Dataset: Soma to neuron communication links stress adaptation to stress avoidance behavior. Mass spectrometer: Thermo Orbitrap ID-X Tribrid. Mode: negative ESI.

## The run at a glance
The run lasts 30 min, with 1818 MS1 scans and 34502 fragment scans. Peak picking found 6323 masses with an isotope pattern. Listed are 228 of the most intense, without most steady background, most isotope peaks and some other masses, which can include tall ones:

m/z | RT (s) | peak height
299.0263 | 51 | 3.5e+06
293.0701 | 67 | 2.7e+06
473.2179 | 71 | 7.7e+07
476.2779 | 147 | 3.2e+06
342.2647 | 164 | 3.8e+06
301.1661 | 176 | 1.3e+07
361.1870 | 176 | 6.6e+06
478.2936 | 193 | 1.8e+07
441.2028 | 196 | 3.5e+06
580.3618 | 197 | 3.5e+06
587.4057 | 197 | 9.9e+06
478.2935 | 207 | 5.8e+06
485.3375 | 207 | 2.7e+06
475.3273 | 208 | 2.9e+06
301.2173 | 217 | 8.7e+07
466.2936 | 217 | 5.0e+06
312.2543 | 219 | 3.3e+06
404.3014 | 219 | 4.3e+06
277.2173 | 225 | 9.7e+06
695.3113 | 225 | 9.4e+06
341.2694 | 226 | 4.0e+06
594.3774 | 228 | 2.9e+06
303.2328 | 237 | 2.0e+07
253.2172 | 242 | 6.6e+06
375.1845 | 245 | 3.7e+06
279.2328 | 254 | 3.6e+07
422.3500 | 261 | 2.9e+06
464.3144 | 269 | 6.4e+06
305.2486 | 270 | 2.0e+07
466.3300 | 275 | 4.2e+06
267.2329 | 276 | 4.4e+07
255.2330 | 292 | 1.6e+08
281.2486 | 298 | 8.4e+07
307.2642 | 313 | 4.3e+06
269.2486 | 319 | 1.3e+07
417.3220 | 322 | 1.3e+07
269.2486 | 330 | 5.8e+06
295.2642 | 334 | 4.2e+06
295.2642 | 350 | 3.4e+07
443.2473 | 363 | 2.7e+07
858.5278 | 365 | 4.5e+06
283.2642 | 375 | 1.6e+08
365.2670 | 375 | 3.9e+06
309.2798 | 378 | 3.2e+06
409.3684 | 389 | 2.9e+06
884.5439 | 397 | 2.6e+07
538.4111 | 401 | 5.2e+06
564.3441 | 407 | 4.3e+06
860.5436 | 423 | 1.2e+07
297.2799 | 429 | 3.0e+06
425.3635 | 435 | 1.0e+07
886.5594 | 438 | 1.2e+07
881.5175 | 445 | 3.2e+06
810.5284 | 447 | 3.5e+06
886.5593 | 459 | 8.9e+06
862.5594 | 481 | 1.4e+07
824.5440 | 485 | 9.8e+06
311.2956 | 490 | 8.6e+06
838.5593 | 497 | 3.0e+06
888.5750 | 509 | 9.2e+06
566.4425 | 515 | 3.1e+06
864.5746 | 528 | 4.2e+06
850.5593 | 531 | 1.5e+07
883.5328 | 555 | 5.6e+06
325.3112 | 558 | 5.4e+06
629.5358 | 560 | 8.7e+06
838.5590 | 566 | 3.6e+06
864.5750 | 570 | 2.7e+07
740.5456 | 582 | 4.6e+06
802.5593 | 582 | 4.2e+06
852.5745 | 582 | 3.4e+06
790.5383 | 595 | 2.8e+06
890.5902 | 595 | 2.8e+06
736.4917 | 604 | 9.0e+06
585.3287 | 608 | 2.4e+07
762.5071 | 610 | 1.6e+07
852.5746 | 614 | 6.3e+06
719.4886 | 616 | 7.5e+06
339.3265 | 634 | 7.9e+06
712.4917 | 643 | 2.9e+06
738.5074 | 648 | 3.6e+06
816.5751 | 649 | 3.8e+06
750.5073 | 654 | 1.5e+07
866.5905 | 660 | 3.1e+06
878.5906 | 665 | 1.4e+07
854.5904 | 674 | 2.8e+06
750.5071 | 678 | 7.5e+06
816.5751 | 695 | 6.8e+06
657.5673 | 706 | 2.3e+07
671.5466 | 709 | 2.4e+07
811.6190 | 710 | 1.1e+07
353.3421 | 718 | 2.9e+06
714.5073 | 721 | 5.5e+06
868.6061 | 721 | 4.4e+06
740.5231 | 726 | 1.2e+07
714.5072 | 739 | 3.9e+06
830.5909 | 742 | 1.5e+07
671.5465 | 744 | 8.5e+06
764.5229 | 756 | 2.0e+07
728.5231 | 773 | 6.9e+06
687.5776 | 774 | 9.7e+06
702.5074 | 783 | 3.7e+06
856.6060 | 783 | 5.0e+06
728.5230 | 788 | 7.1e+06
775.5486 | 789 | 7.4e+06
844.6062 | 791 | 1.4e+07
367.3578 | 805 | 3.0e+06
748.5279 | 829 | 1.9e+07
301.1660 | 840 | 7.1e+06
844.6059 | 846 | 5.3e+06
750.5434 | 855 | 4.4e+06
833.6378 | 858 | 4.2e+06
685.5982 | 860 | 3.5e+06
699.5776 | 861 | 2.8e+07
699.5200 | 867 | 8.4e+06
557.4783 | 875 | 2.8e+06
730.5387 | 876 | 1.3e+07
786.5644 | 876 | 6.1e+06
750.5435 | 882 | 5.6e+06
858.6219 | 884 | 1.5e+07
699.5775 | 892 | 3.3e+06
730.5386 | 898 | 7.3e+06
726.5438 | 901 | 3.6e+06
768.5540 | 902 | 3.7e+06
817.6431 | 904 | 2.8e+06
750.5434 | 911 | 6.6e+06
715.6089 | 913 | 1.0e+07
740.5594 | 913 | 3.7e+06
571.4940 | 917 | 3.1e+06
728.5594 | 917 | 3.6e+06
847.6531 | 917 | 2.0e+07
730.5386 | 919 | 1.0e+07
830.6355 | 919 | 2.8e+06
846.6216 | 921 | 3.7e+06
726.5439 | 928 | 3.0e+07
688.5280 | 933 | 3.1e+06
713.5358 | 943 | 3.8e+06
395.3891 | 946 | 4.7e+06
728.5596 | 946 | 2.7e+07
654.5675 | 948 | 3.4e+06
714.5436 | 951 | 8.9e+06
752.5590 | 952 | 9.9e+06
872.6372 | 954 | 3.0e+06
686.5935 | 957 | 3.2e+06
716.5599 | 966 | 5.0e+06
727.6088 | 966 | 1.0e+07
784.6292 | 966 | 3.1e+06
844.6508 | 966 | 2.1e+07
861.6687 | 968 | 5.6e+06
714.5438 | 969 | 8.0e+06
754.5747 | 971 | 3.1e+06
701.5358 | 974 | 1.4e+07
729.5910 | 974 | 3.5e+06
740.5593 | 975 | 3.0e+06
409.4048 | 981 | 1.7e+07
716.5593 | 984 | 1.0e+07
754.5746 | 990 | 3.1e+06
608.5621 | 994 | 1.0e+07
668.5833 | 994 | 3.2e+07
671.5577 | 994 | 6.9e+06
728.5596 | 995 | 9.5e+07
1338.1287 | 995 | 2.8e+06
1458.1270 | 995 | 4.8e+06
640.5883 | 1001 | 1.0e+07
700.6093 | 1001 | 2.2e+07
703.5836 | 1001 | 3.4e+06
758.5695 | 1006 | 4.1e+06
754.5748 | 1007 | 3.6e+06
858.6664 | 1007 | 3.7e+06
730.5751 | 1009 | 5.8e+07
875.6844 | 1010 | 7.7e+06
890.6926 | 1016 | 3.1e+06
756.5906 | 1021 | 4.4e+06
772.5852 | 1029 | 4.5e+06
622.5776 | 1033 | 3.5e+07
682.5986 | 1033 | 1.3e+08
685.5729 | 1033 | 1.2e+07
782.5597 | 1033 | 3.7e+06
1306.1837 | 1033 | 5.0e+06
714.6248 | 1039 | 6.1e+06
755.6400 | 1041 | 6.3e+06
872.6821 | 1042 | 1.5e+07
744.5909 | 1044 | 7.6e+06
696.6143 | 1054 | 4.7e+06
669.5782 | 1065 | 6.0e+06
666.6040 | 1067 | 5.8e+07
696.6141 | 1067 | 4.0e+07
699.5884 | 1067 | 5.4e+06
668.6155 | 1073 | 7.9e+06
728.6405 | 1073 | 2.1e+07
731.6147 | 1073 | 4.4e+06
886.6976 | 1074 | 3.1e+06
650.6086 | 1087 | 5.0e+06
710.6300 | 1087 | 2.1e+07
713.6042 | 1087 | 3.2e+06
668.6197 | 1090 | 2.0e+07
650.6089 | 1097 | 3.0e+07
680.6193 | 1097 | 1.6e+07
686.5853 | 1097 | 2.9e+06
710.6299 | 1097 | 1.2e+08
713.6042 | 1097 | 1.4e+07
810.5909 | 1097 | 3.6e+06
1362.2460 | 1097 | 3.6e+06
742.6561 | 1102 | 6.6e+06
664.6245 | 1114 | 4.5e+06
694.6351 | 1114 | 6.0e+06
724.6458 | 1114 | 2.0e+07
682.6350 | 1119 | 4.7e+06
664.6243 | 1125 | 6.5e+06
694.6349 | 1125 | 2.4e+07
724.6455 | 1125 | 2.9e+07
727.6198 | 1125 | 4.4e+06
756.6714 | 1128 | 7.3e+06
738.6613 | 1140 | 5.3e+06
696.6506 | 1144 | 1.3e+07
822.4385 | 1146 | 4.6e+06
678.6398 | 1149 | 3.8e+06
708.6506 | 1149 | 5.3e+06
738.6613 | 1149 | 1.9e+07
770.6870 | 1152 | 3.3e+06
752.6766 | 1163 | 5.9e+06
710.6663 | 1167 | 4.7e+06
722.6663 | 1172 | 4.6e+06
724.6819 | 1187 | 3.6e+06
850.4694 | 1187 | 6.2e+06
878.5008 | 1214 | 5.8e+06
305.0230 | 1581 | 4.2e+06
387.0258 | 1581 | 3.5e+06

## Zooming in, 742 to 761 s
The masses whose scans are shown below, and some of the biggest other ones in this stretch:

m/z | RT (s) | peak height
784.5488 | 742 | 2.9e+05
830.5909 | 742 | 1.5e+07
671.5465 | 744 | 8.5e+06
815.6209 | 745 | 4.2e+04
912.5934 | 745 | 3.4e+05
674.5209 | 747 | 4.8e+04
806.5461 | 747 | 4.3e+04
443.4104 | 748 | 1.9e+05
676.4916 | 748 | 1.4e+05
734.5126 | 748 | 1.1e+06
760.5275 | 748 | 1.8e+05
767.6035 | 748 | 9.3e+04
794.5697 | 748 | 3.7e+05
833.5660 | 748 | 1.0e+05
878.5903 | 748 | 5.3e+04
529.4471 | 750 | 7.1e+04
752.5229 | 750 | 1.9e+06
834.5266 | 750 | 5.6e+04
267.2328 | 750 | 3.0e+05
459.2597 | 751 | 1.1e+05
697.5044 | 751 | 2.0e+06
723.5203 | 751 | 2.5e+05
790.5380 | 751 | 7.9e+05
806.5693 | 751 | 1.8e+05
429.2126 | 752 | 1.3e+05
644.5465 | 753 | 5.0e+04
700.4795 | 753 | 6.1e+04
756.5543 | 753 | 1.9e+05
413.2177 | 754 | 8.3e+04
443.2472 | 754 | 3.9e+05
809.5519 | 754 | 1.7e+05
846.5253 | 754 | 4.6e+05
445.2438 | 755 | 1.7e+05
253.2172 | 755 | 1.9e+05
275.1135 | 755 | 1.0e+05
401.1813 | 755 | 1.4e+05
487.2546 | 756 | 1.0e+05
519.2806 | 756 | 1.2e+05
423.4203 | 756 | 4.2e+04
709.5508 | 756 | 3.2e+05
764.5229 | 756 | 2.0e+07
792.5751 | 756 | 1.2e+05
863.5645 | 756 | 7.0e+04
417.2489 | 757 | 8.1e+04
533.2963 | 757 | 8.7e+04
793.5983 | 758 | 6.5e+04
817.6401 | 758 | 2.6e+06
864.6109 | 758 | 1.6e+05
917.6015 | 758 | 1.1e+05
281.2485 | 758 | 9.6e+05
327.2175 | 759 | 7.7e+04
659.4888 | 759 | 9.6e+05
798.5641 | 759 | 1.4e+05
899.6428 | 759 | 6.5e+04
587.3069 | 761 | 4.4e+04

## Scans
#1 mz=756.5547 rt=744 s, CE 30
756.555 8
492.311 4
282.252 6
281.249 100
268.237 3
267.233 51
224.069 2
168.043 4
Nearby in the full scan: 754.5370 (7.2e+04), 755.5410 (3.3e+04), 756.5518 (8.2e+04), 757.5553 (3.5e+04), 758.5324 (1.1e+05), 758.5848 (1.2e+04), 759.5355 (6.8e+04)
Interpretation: The ion is C42H79NO8P-. Class: Glycerophospholipids.
Assigned peaks: 267.233 = C17H31O2- | 281.249 = C18H33O2- | 756.555 = precursor

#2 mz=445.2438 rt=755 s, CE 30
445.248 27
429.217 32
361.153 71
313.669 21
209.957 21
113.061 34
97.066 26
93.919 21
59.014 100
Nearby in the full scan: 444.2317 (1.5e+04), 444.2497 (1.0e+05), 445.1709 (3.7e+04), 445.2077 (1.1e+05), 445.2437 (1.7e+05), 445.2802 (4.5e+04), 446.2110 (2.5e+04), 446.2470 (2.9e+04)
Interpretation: Tentative composition C22H37O9-. This scan alone may not settle the call. The spectrum may be mixed.

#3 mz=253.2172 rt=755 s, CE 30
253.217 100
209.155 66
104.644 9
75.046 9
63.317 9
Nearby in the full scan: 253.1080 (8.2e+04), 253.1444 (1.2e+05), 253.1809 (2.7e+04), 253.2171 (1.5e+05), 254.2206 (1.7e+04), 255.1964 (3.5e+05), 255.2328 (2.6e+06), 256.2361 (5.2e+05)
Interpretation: C16H29O2-; most likely C16H30O2 as [M-H]-. No structure assigned. This scan alone may not settle the call. The spectrum may be mixed.
Assigned peaks: 75.046 = C3H7O2- | 209.155 = C13H21O2- | 253.217 = precursor

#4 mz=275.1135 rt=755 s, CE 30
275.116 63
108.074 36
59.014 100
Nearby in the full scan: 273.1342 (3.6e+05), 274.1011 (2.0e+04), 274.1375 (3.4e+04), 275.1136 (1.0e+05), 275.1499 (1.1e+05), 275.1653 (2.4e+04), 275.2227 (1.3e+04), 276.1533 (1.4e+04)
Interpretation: C12H19O7-; most likely C12H20O7 as [M-H]-. No structure assigned. This scan alone may not settle the call. The spectrum may be mixed.
Assigned peaks: 59.014 = C2H3O2- | 275.116 = precursor

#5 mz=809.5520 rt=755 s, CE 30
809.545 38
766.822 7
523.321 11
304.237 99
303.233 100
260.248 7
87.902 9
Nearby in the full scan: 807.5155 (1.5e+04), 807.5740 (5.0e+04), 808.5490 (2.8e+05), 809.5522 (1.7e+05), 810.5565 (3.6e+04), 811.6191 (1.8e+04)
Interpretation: Tentative composition C45H79NO9P-. What was isolated is the M+1 isotope of that ion.

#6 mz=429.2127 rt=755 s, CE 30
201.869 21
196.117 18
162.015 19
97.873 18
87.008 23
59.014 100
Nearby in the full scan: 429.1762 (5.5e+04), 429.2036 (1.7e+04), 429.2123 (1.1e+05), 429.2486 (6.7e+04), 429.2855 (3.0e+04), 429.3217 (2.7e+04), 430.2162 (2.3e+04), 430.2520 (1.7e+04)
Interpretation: Tentative composition C21H33O9-. The spectrum may be mixed.
Assigned peaks: 59.014 = C2H3O2- | 87.008 = C3H3O3-

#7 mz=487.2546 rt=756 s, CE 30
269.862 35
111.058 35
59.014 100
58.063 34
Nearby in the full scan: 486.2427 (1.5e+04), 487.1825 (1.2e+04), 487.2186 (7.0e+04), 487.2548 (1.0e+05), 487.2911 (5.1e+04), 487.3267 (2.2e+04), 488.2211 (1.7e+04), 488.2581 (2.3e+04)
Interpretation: Tentative composition C24H39O10-. This scan alone may not settle the call. Much of the strong signal is not assigned to this ion. The spectrum may be mixed.

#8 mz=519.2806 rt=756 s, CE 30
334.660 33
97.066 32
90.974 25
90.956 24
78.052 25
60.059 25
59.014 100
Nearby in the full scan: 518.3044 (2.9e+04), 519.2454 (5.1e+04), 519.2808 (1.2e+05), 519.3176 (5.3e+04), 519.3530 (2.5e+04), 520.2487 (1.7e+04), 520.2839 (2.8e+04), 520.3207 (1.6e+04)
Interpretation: Tentative composition C25H43O11-. This ion alone may not settle the call. The spectrum may be mixed.
Assigned peaks: 59.014 = C2H3O2- | 97.066 = C6H9O-

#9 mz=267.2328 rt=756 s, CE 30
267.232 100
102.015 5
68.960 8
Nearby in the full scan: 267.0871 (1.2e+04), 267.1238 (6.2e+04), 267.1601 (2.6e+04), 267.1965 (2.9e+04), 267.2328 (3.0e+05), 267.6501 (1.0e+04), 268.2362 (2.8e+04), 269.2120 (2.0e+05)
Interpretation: Tentative composition C17H31O2-. Possibly formed in the source.

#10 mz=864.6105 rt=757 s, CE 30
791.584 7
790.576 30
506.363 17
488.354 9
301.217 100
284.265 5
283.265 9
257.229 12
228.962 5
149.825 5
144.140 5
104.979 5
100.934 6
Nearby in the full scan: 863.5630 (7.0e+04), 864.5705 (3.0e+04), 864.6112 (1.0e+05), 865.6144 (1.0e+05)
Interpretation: Tentative composition C49H87NO9P-.
Assigned peaks: 144.140 = C8H18NO- | 283.265 = C18H35O2- | 301.217 = C20H29O2- | 506.363 = C26H53NO6P- | 790.576 = C46H81NO7P-

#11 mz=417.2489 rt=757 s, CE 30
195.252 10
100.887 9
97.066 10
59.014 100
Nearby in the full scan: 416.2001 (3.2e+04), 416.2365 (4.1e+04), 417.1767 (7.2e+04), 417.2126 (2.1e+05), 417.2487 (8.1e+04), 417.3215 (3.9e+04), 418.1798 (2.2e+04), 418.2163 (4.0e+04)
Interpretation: Tentative composition C21H37O8-. The spectrum may be mixed.
Assigned peaks: 59.014 = C2H3O2- | 97.066 = C6H9O-

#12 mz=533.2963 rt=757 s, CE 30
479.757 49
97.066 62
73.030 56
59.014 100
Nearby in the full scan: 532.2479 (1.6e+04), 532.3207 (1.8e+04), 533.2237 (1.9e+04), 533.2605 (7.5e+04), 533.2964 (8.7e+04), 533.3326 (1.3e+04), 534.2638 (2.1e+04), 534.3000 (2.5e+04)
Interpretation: Tentative composition C26H45O11-. The spectrum may be mixed.
Assigned peaks: 59.014 = C2H3O2- | 73.030 = C3H5O2- | 97.066 = C6H9O-

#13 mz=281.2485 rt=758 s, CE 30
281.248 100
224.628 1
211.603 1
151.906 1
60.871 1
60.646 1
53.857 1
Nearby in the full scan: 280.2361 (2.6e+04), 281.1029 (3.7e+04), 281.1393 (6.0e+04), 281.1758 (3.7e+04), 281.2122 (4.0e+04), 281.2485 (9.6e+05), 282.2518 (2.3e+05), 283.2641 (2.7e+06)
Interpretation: Tentative composition C18H33O2-. This scan alone may not settle the call.

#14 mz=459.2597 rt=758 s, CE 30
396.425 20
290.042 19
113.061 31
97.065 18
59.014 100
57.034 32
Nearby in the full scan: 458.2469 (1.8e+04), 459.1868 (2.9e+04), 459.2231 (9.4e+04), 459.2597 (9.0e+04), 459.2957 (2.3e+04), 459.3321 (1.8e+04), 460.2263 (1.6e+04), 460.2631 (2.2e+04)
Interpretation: Tentative composition C23H39O9-. The spectrum may be mixed.
Assigned peaks: 57.034 = C3H5O- | 59.014 = C2H3O2- | 97.065 = C6H9O- | 113.061 = C6H9O2-

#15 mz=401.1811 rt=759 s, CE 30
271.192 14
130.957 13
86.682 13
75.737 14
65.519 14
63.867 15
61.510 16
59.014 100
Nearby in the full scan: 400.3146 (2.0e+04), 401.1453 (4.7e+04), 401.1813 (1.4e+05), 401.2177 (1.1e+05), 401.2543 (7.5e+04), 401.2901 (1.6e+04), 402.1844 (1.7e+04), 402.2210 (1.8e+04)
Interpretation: Tentative composition C19H29O9-. The spectrum may be mixed.
Assigned peaks: 59.014 = C2H3O2- | 271.192 = C15H27O4-

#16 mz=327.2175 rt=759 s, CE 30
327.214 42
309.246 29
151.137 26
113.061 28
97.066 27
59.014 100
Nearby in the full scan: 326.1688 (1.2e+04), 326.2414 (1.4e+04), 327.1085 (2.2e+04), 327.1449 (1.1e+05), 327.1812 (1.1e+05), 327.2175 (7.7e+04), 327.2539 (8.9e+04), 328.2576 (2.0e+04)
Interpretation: The ion is C18H31O5-. This scan alone may not settle the call. The spectrum may be mixed.
Assigned peaks: 59.014 = C2H3O2- | 97.066 = C6H9O- | 113.061 = C6H9O2- | 327.214 = precursor

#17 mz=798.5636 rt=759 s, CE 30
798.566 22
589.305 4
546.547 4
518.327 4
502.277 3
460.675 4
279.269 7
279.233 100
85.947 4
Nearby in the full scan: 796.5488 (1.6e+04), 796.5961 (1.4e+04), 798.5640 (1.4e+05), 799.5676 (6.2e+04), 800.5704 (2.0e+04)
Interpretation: Tentative composition C44H81NO9P-.
Chance of each structure for C44H82NO9P [M-H]-: 10% CCCCCCC=CC=CCCCCCCCC(=O)OC(COC(=O)CC)COP(=O)(O)OCCNC(=O)CCCCCCCCCCCCCCCCC | 3% CCCCCC=CCC=CCCCCCCCC(=O)OCC(COP(=O)(O)OCCNC(=O)CCCCC)OC(=O)CCCCCCCCCCCCCC | 3% CCCCCC=CCC=CCCCCCCCC(=O)OCC(COP(=O)(O)OCCNC(=O)CCCCCCC)OC(=O)CCCCCCCCCCCC | 84% none of these
Assigned peaks: 279.233 = C18H31O2- | 279.269 = C19H35O- | 798.566 = precursor

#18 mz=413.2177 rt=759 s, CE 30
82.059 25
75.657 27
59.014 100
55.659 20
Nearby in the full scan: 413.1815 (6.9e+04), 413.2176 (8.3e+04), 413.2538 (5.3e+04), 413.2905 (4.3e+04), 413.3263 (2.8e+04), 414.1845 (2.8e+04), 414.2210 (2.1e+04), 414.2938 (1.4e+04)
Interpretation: Tentative composition C21H33O8-. This scan alone may not settle the call. The spectrum may be mixed.
Assigned peaks: 59.014 = C2H3O2-

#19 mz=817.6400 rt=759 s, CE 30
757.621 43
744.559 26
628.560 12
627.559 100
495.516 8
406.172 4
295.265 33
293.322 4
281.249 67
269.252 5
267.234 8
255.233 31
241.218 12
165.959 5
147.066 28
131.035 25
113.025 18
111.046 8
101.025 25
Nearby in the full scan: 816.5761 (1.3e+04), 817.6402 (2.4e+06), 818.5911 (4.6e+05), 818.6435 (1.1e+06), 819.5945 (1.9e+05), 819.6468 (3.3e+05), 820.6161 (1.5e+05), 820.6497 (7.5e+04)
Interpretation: Neutral losses: C2H4O2 to 757.621. No confident formula. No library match.

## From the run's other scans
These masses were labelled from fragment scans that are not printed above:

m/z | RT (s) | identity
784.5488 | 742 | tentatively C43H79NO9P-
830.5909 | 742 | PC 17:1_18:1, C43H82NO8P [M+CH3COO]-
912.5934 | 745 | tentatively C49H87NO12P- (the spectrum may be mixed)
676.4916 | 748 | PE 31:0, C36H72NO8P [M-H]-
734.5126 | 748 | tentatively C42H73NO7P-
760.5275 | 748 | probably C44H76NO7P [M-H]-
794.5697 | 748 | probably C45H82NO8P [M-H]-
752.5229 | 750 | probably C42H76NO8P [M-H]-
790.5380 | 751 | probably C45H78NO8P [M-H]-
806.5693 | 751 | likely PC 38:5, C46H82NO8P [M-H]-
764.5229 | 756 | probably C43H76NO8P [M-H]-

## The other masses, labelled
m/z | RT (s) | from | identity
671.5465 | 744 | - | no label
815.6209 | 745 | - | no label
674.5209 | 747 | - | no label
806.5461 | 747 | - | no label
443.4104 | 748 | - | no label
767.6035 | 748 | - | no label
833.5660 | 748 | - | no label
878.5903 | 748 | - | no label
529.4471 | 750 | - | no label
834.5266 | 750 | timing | probably [M-H+CH3COONa]- of the molecule that gives 752.5229 (C42H76NO8P)
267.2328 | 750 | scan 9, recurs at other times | tentatively C17H31O2- (perhaps background, or a peak's tail)
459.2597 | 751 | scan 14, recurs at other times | tentatively C23H39O9- (the spectrum may be mixed) (perhaps background, or a peak's tail)
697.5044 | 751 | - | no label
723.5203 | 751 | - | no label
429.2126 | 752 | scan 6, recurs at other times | tentatively C21H33O9- (the spectrum may be mixed) (perhaps background, or a peak's tail)
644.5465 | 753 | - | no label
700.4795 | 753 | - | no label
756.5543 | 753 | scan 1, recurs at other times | C42H79NO8P- (perhaps background, or a peak's tail)
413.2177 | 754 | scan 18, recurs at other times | tentatively C21H33O8- (the spectrum may be mixed) (perhaps background, or a peak's tail)
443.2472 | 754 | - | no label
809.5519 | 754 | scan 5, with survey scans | probably an isotope peak of 808.5491
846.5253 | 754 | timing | probably [M-H+CH3COONa]- of the molecule that gives 764.5229 (C43H76NO8P)
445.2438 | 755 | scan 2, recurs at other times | tentatively C22H37O9- (the spectrum may be mixed) (perhaps background, or a peak's tail)
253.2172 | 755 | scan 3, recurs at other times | probably C16H30O2 [M-H]- (the spectrum may be mixed) (perhaps background, or a peak's tail)
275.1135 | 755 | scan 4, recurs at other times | probably C12H20O7 [M-H]- (the spectrum may be mixed) (perhaps background, or a peak's tail)
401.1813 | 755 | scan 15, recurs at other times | tentatively C19H29O9- (the spectrum may be mixed) (perhaps background, or a peak's tail)
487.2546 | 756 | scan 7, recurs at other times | tentatively C24H39O10- (the spectrum may be mixed) (perhaps background, or a peak's tail)
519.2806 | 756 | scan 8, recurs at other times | tentatively C25H43O11- (the spectrum may be mixed) (perhaps background, or a peak's tail)
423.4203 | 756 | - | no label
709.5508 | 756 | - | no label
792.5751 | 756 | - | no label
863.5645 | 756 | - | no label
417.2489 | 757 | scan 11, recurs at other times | tentatively C21H37O8- (the spectrum may be mixed) (perhaps background, or a peak's tail)
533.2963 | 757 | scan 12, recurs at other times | tentatively C26H45O11- (the spectrum may be mixed) (perhaps background, or a peak's tail)
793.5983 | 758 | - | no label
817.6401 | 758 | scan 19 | no label
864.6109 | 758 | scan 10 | tentatively C49H87NO9P-
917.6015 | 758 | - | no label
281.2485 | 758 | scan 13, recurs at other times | tentatively C18H33O2- (perhaps background, or a peak's tail)
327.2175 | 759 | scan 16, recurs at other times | probably C18H31O5- (the spectrum may be mixed) (perhaps background, or a peak's tail)
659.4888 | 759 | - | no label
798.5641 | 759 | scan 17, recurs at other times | tentatively C44H81NO9P- (perhaps background, or a peak's tail)
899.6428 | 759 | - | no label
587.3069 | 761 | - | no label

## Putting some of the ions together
- At 750 s, 2 masses probably come from one molecule, C42H76NO8P: 752.5229 [M-H]- and 834.5266 [M-H+CH3COONa]-.
- At 756 s, 2 masses probably come from one molecule, C43H76NO8P: 764.5229 [M-H]- and 846.5253 [M-H+CH3COONa]-.